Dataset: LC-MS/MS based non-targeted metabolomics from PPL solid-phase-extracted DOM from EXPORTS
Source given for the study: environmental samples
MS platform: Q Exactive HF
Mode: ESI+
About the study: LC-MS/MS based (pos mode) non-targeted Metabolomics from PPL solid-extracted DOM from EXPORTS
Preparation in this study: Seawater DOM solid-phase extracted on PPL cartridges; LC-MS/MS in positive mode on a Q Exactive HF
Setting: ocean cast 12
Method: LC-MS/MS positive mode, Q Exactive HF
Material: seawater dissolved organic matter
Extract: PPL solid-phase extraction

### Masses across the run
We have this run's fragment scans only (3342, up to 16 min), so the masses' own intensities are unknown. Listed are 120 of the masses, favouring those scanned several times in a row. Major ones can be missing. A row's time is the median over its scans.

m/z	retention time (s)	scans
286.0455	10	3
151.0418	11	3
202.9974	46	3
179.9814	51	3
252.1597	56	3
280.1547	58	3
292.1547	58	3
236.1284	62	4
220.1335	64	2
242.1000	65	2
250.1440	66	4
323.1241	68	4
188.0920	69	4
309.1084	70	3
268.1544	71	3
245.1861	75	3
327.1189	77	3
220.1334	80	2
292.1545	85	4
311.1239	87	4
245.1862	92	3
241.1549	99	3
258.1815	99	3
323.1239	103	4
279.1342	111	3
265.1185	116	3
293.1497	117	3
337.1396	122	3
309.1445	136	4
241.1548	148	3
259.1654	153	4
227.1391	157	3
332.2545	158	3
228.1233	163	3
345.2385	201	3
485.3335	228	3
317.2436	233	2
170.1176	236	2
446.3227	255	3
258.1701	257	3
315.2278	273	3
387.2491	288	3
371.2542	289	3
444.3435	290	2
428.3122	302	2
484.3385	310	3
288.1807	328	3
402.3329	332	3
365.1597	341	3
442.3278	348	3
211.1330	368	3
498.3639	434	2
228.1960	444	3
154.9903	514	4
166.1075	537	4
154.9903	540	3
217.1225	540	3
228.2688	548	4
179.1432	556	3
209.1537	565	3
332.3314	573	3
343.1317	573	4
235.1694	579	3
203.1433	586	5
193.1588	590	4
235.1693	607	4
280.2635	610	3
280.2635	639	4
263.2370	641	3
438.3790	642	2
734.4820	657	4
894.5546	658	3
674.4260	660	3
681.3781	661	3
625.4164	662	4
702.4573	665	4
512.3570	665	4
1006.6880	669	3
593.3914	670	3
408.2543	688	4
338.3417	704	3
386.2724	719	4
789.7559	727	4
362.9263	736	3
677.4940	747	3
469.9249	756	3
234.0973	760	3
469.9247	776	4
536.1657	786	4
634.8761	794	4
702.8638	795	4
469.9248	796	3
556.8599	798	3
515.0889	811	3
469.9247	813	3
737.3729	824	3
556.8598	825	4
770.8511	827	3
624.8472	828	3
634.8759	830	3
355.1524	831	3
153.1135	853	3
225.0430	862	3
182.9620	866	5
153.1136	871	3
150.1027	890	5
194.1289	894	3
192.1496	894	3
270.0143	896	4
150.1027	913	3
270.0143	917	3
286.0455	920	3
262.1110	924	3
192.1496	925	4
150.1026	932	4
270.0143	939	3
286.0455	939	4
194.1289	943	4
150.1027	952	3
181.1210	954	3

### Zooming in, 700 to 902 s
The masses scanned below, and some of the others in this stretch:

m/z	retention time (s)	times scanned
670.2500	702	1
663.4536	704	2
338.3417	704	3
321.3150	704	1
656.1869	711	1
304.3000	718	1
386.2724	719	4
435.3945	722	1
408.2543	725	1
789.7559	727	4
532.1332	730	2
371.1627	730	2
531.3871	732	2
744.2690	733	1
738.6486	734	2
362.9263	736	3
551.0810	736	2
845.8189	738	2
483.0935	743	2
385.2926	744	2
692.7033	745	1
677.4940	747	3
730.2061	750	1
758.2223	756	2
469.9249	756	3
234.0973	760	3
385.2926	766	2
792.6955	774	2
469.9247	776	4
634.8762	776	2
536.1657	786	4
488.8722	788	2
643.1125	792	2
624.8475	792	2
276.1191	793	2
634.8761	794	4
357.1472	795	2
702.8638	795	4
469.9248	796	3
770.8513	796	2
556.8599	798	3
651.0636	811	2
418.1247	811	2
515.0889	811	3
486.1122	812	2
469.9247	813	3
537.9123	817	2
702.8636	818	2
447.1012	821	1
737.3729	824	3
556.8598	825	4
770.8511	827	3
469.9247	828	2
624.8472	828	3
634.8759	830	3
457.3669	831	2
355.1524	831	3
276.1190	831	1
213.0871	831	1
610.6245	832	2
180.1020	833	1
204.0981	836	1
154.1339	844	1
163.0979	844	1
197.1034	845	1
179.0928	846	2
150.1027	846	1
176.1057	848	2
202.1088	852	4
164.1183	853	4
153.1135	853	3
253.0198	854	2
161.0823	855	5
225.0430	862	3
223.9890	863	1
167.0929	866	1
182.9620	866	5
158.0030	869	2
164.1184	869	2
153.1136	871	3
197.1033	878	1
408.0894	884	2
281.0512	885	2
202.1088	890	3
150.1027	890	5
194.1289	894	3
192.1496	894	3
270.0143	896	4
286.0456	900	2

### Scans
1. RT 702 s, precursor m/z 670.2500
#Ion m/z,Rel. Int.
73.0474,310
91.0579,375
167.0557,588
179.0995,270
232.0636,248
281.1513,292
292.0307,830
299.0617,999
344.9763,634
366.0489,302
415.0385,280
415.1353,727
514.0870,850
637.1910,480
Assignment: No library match. Formula: undetermined.

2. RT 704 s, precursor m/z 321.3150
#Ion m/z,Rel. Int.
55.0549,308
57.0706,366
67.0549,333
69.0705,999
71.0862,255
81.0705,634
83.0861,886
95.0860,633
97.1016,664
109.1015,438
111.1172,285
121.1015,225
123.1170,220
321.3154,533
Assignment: Composition C22H41O+; not identified further. Likely class: Fatty Acyls.
Peak assignments:
- m/z 55.0549 C4H7+
- m/z 57.0706 C4H9+
- m/z 67.0549 C5H7+
- m/z 69.0705 C5H9+
- m/z 71.0862 C5H11+
- m/z 81.0705 C6H9+
- m/z 83.0861 C6H11+
- m/z 95.0860 C7H11+
- m/z 97.1016 C7H13+
- m/z 109.1015 C8H13+
- m/z 111.1172 C8H15+
- m/z 121.1015 C9H13+
- m/z 123.1170 C9H15+ loss of C13H26O
- m/z 321.3154 precursor

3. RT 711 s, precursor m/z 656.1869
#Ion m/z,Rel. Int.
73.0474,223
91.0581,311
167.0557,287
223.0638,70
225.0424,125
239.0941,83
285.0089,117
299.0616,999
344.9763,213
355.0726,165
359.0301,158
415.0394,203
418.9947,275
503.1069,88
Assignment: Likely siloxane background ion.

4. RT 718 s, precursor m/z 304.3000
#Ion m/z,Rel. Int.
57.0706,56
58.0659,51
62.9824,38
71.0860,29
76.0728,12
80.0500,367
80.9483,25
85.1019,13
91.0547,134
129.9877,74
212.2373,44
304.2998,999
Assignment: [M]+ of C21H38N: Cetylpyridinium, CCCCCCCCCCCCCCCC[n+]1ccccc1, or an isomer much like it.
Peak assignments:
- m/z 57.0706 C4H9+
- m/z 58.0659 C3H8N+
- m/z 71.0860 C5H11+
- m/z 80.0500 C5H6N+
- m/z 91.0547 C7H7+
- m/z 212.2373 C14H30N+ loss of C7H8
- m/z 304.2998 precursor

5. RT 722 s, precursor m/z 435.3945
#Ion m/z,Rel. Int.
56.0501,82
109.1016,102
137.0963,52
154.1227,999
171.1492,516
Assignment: Composition C27H51N2O2+; not identified further.
Peak assignments:
- m/z 56.0501 C3H6N+
- m/z 109.1016 C8H13+
- m/z 137.0963 C9H13O+
- m/z 154.1227 C9H16NO+
- m/z 171.1492 C9H19N2O+

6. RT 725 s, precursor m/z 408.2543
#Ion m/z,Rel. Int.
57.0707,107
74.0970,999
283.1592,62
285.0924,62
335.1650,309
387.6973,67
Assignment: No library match. Ranked ion formulas (unconfirmed): C26H34NO3+, score 0.32. Low-mass fragments fit 74.0970 C4H12N+.

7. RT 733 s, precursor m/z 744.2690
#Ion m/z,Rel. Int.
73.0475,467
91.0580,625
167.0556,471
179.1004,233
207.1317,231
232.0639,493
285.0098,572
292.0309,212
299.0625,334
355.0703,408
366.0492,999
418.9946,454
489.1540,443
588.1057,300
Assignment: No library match. Formula: undetermined.

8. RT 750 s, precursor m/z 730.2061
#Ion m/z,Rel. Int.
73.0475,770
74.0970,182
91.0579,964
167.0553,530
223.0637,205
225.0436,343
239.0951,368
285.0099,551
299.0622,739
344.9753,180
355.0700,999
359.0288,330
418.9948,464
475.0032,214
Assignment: Likely siloxane background ion.

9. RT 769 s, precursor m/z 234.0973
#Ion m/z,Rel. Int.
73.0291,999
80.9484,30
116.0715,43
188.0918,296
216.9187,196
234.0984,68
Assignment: Composition C9H16NO6+; not identified further. Likely class: Carboxylic acids and derivatives.
Ranked candidates for C9H15NO6 [M+H]+:
- 2-[bis(2-formyloxyethyl)amino]ethyl formate, O=COCCN(CCOC=O)CCOC=O (0.42)
- 3-[bis(2-formyloxyethyl)amino]propanoic acid, O=COCCN(CCOC=O)CCC(=O)O (0.05)
- 3-[bis(2-carboxyethyl)amino]propanoic acid, O=C(O)CCN(CCC(=O)O)CCC(=O)O (0.04)
- other (0.49)
Peak assignments:
- m/z 73.0291 C3H5O2+ loss of C6H11NO4
- m/z 116.0715 C5H10NO2+ loss of C4H6O4
- m/z 188.0918 C8H14NO4+ loss of CH2O2
- m/z 234.0984 precursor

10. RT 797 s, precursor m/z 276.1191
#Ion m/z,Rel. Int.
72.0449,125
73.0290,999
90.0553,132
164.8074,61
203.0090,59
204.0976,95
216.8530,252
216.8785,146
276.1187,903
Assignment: Composition C10H18N3O6+; not identified further.
Peak assignments:
- m/z 72.0449 C3H6NO+
- m/z 73.0290 C3H5O2+
- m/z 90.0553 C3H8NO2+ loss of C7H10N2O4
- m/z 204.0976 C7H14N3O4+ loss of C3H4O2
- m/z 276.1187 precursor

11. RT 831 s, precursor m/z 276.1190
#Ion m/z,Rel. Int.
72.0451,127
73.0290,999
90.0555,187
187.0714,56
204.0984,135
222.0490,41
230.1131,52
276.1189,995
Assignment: Composition C10H18N3O6+; not identified further.
Peak assignments:
- m/z 72.0451 C3H6NO+
- m/z 73.0290 C3H5O2+
- m/z 90.0555 C3H8NO2+ loss of C7H10N2O4
- m/z 187.0714 C7H11N2O4+ loss of C3H7NO2
- m/z 204.0984 C7H14N3O4+ loss of C3H4O2
- m/z 276.1189 precursor

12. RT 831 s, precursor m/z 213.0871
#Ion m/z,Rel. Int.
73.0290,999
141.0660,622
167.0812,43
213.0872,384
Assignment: Composition C9H13N2O4+; not identified further.
Peak assignments:
- m/z 73.0290 C3H5O2+ loss of C6H8N2O2
- m/z 141.0660 C6H9N2O2+ loss of C3H4O2
- m/z 167.0812 C8H11N2O2+ loss of CH2O2
- m/z 213.0872 precursor

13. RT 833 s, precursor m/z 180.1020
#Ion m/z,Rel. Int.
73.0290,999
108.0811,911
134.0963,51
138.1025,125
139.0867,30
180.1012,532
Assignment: Composition C10H14NO2+; not identified further.
Ranked candidates for C10H13NO2 [M+H]+:
- 3-hydroxy-N-(4-methylphenyl)propanamide, Cc1ccc(NC(=O)CCO)cc1 (0.07)
- 5-(3-hydroxypropionyl)-2,3-dihydro-1H-pyrrolizine, O=C(CCO)c1ccc2n1CCC2 (0.03)
- other (0.90)
Peak assignments:
- m/z 73.0290 C3H5O2+ loss of C7H9N
- m/z 108.0811 C7H10N+ loss of C3H4O2
- m/z 134.0963 C9H12N+ loss of CH2O2
- m/z 180.1012 precursor

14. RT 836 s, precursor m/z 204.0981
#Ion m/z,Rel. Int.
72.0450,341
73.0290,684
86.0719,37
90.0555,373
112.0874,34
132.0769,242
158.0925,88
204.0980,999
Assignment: Best ion formula, uncertain: C7H14N3O4+.
Peak assignments:
- m/z 72.0450 C3H6NO+ loss of C4H8N2O3
- m/z 73.0290 C3H5O2+ loss of C4H9N3O2
- m/z 86.0719 C3H8N3+ loss of C4H6O4
- m/z 90.0555 C3H8NO2+ loss of C4H6N2O2
- m/z 112.0874 C5H10N3+ loss of C2H4O4
- m/z 132.0769 C4H10N3O2+ loss of C3H4O2
- m/z 158.0925 C6H12N3O2+ loss of CH2O2
- m/z 204.0980 precursor

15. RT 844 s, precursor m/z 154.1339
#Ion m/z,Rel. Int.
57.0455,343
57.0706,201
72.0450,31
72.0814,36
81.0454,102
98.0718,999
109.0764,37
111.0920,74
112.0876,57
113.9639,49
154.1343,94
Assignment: Likely formula C8H15N3 ([M+H]+, ion C8H16N3+).
Peak assignments:
- m/z 57.0455 C2H5N2+ loss of C6H11N
- m/z 57.0706 C4H9+ loss of C4H7N3
- m/z 81.0454 C4H5N2+ loss of C4H11N
- m/z 98.0718 C4H8N3+ loss of C4H8
- m/z 111.0920 C6H11N2+ loss of C2H5N
- m/z 112.0876 C5H10N3+ loss of C3H6
- m/z 154.1343 precursor

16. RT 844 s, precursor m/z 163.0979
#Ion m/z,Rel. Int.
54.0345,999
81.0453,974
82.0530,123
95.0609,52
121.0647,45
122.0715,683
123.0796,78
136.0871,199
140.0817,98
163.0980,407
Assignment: Composition C8H11N4+; not identified further.
Peak assignments:
- m/z 54.0345 C3H4N+ loss of C5H7N3
- m/z 81.0453 C4H5N2+ loss of C4H6N2
- m/z 95.0609 C5H7N2+ loss of C3H4N2
- m/z 122.0715 C6H8N3+ loss of C2H3N
- m/z 136.0871 C7H10N3+ loss of HCN
- m/z 163.0980 precursor

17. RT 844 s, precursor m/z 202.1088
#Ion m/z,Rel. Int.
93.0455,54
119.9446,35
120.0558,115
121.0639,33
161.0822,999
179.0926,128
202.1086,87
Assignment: Composition C10H12N5+; not identified further.
Peak assignments:
- m/z 93.0455 C5H5N2+ loss of C5H7N3
- m/z 120.0558 C6H6N3+ loss of C4H6N2
- m/z 161.0822 C8H9N4+ loss of C2H3N
- m/z 202.1086 precursor

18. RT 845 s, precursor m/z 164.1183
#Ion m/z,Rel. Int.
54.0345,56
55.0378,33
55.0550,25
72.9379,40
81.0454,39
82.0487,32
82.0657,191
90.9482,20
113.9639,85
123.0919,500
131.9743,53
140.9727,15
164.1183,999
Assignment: Composition C9H14N3+; not identified further.
Peak assignments:
- m/z 54.0345 C3H4N+ loss of C6H10N2
- m/z 55.0550 C4H7+ loss of C5H7N3
- m/z 81.0454 C4H5N2+ loss of C5H9N
- m/z 82.0657 C5H8N+ loss of C4H6N2
- m/z 123.0919 C7H11N2+ loss of C2H3N
- m/z 164.1183 precursor

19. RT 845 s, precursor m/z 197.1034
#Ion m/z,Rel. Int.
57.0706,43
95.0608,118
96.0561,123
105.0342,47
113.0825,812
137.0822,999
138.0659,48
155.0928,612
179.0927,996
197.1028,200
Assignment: Likely formula C8H12N4O2 ([M+H]+, ion C8H13N4O2+).
Peak assignments:
- m/z 57.0706 C4H9+ loss of C4H4N4O2
- m/z 95.0608 C5H7N2+ loss of C3H6N2O2
- m/z 96.0561 C4H6N3+ loss of C4H7NO2
- m/z 113.0825 C4H9N4+ loss of C4H4O2
- m/z 137.0822 C6H9N4+ loss of C2H4O2
- m/z 138.0659 C6H8N3O+ loss of C2H5NO
- m/z 155.0928 C6H11N4O+ loss of C2H2O
- m/z 179.0927 C8H11N4O+ loss of H2O
- m/z 197.1028 precursor

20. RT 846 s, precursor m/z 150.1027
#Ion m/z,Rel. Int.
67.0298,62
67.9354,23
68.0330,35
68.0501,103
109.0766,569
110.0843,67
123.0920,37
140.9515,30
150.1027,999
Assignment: Composition C8H12N3+; not identified further.
Peak assignments:
- m/z 67.0298 C3H3N2+ loss of C5H9N
- m/z 68.0501 C4H6N+ loss of C4H6N2
- m/z 109.0766 C6H9N2+ loss of C2H3N
- m/z 123.0920 C7H11N2+ loss of HCN
- m/z 150.1027 precursor

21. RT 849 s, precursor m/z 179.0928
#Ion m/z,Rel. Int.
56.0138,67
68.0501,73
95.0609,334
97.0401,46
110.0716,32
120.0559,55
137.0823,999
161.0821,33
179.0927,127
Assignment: Composition C8H11N4O+; not identified further.
Peak assignments:
- m/z 56.0138 C2H2NO+ loss of C6H9N3
- m/z 68.0501 C4H6N+ loss of C4H5N3O
- m/z 95.0609 C5H7N2+ loss of C3H4N2O
- m/z 97.0401 C4H5N2O+ loss of C4H6N2
- m/z 120.0559 C6H6N3+ loss of C2H5NO
- m/z 137.0823 C6H9N4+ loss of C2H2O
- m/z 179.0927 precursor

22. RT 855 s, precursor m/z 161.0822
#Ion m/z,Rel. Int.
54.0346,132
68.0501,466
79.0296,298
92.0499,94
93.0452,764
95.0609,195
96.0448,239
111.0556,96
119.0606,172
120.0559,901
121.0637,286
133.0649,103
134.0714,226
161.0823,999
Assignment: Composition C8H9N4+; not identified further.
Peak assignments:
- m/z 54.0346 C3H4N+ loss of C5H5N3
- m/z 68.0501 C4H6N+ loss of C4H3N3
- m/z 79.0296 C4H3N2+ loss of C4H6N2
- m/z 92.0499 C6H6N+ loss of C2H3N3
- m/z 93.0452 C5H5N2+ loss of C3H4N2
- m/z 95.0609 C5H7N2+ loss of C3H2N2
- m/z 119.0606 C7H7N2+ loss of CH2N2
- m/z 120.0559 C6H6N3+ loss of C2H3N
- m/z 121.0637 C6H7N3+•
- m/z 134.0714 C7H8N3+ loss of HCN
- m/z 161.0823 precursor

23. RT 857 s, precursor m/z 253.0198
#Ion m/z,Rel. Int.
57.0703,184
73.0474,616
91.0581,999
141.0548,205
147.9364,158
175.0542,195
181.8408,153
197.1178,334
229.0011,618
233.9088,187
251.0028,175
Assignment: Likely siloxane background ion. This scan alone may not settle the call.

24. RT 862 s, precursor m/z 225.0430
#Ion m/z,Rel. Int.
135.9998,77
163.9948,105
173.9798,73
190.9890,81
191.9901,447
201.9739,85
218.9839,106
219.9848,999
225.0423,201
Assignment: Likely inorganic or metal-containing ion.

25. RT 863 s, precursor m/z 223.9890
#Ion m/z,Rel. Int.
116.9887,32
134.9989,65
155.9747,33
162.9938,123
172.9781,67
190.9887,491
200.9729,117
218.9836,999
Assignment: Likely metal adduct ion.

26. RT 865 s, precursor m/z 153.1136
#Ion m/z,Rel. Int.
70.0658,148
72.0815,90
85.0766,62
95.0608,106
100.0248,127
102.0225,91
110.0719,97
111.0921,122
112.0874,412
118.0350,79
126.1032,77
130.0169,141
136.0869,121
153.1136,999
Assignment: Composition C7H13N4+; not identified further.
Peak assignments:
- m/z 70.0658 C4H8N+ loss of C3H5N3
- m/z 72.0815 C4H10N+ loss of C3H3N3
- m/z 85.0766 C4H9N2+ loss of C3H4N2
- m/z 95.0608 C5H7N2+ loss of C2H6N2
- m/z 110.0719 C5H8N3+ loss of C2H5N
- m/z 111.0921 C6H11N2+ loss of CH2N2
- m/z 112.0874 C5H10N3+ loss of C2H3N
- m/z 126.1032 C6H12N3+ loss of HCN
- m/z 136.0869 C7H10N3+ loss of NH3
- m/z 153.1136 precursor

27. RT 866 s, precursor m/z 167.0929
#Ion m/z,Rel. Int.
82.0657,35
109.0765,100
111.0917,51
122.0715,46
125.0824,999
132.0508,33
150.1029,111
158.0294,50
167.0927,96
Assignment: Likely formula C7H10N4O ([M+H]+, ion C7H11N4O+).
Ranked candidates for C7H10N4O [M+H]+:
- CC(=O)Nc1nc(C)nc(C)n1 (in silico) (0.06)
- CC(=O)Nc1nnc(C)c(C)n1 (in silico) (0.05)
- N-[6-(methylamino)pyrimidin-4-yl]acetamide, CNc1cc(NC(C)=O)ncn1 (0.04)
- other (0.85)
Peak assignments:
- m/z 109.0765 C6H9N2+ loss of CH2N2O
- m/z 111.0917 C6H11N2+ loss of CN2O
- m/z 122.0715 C6H8N3+ loss of CH3NO
- m/z 125.0824 C5H9N4+ loss of C2H2O
- m/z 167.0927 precursor

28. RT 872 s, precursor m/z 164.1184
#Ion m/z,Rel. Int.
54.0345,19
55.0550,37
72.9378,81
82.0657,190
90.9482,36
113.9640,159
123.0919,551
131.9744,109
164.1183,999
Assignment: Composition C9H14N3+; not identified further.
Peak assignments:
- m/z 55.0550 C4H7+ loss of C5H7N3
- m/z 82.0657 C5H8N+ loss of C4H6N2
- m/z 123.0919 C7H11N2+ loss of C2H3N
- m/z 164.1183 precursor

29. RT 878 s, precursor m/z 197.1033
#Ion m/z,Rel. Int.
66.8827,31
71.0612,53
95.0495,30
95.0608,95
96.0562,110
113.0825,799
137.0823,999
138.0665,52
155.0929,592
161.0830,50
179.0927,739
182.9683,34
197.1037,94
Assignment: Likely formula C8H12N4O2 ([M+H]+, ion C8H13N4O2+).
Peak assignments:
- m/z 71.0612 C3H7N2+ loss of C5H6N2O2
- m/z 95.0608 C5H7N2+ loss of C3H6N2O2
- m/z 96.0562 C4H6N3+ loss of C4H7NO2
- m/z 113.0825 C4H9N4+ loss of C4H4O2
- m/z 137.0823 C6H9N4+ loss of C2H4O2
- m/z 138.0665 C6H8N3O+ loss of C2H5NO
- m/z 155.0929 C6H11N4O+ loss of C2H2O
- m/z 161.0830 C8H9N4+ loss of 2 H2O
- m/z 179.0927 C8H11N4O+ loss of H2O
- m/z 197.1037 precursor

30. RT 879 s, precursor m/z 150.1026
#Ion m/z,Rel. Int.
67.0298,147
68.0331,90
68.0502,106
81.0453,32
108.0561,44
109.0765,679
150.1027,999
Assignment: Composition C8H12N3+; not identified further.
Peak assignments:
- m/z 67.0298 C3H3N2+ loss of C5H9N
- m/z 68.0502 C4H6N+ loss of C4H6N2
- m/z 81.0453 C4H5N2+ loss of C4H7N
- m/z 108.0561 C5H6N3+ loss of C3H6
- m/z 109.0765 C6H9N2+ loss of C2H3N
- m/z 150.1027 precursor

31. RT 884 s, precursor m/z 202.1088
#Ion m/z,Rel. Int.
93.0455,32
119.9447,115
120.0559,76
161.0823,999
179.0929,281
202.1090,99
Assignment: Composition C10H12N5+; not identified further.
Peak assignments:
- m/z 120.0559 C6H6N3+ loss of C4H6N2
- m/z 161.0823 C8H9N4+ loss of C2H3N
- m/z 202.1090 precursor

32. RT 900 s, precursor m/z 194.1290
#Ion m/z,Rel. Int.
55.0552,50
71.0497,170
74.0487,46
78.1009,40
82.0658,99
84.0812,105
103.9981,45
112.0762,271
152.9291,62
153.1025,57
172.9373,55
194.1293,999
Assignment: Composition C10H16N3O+; not identified further.
Peak assignments:
- m/z 55.0552 C4H7+ loss of C6H9N3O
- m/z 71.0497 C4H7O+ loss of C6H9N3
- m/z 82.0658 C5H8N+ loss of C5H8N2O
- m/z 84.0812 C5H10N+ loss of C5H6N2O
- m/z 112.0762 C6H10NO+ loss of C4H6N2
- m/z 153.1025 C8H13N2O+ loss of C2H3N
- m/z 194.1293 precursor

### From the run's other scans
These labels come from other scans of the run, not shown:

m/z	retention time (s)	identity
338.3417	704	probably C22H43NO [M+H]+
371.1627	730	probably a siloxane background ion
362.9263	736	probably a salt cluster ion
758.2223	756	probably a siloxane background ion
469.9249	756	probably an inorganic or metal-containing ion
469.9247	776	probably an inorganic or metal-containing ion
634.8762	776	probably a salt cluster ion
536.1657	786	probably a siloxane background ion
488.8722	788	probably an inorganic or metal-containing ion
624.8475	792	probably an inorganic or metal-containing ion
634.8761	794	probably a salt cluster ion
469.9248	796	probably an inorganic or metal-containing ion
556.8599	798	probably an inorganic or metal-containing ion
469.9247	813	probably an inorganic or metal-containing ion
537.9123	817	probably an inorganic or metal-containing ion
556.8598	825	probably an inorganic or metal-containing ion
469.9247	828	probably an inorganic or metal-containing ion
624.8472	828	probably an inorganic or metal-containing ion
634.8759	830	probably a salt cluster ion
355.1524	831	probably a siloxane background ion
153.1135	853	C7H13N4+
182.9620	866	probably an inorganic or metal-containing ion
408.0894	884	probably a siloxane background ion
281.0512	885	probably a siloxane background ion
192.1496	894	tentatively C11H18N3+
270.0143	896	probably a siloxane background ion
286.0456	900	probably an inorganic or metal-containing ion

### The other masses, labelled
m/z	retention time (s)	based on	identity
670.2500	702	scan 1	unknown
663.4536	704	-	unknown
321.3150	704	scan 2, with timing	probably [M+H-NH3]+ of the molecule that gives 338.3417 (C22H43NO)
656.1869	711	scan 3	probably a siloxane background ion
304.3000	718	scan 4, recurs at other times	Cetylpyridinium or an isomer, C21H38N [M]+, usually a lab contaminant (perhaps background, or a peak's tail)
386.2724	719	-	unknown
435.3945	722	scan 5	C27H51N2O2+
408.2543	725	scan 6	unknown
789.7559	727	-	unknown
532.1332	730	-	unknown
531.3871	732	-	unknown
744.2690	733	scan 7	unknown
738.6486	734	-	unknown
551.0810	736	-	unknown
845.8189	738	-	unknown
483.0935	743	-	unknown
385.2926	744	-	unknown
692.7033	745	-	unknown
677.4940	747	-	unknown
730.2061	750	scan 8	probably a siloxane background ion
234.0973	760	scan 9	C9H16NO6+
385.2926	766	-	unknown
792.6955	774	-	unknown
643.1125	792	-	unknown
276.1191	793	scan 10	C10H18N3O6+
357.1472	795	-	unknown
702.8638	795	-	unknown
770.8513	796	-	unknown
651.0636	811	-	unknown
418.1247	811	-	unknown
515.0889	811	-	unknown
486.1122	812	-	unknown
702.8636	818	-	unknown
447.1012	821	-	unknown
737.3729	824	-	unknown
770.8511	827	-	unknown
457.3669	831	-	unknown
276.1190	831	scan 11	C10H18N3O6+
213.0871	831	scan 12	C9H13N2O4+
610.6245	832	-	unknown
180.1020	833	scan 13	C10H14NO2+
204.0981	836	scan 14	tentatively C7H14N3O4+
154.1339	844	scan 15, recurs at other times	probably C8H15N3 [M+H]+ (perhaps background, or a peak's tail)
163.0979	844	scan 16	C8H11N4+
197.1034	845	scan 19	probably C8H12N4O2 [M+H]+
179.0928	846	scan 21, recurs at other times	C8H11N4O+ (perhaps background, or a peak's tail)
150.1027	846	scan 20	C8H12N3+
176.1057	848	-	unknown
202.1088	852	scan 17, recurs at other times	C10H12N5+ (perhaps background, or a peak's tail)
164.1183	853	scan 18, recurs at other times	C9H14N3+ (perhaps background, or a peak's tail)
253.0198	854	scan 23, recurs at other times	probably a siloxane background ion (perhaps background, or a peak's tail)
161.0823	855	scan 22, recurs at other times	C8H9N4+ (perhaps background, or a peak's tail)
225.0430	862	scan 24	probably an inorganic or metal-containing ion
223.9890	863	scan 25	probably a metal adduct ion
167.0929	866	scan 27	probably C7H10N4O [M+H]+
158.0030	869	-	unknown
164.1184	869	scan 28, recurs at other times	C9H14N3+ (perhaps background, or a peak's tail)
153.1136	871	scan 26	C7H13N4+
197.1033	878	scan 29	probably C8H12N4O2 [M+H]+
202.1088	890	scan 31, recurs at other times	C10H12N5+ (perhaps background, or a peak's tail)
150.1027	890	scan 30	C8H12N3+
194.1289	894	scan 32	C10H16N3O+

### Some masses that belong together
- At 704 s, 2 masses probably come from one molecule, C22H43NO: 338.3417 [M+H]+ and 321.3150 [M+H-NH3]+.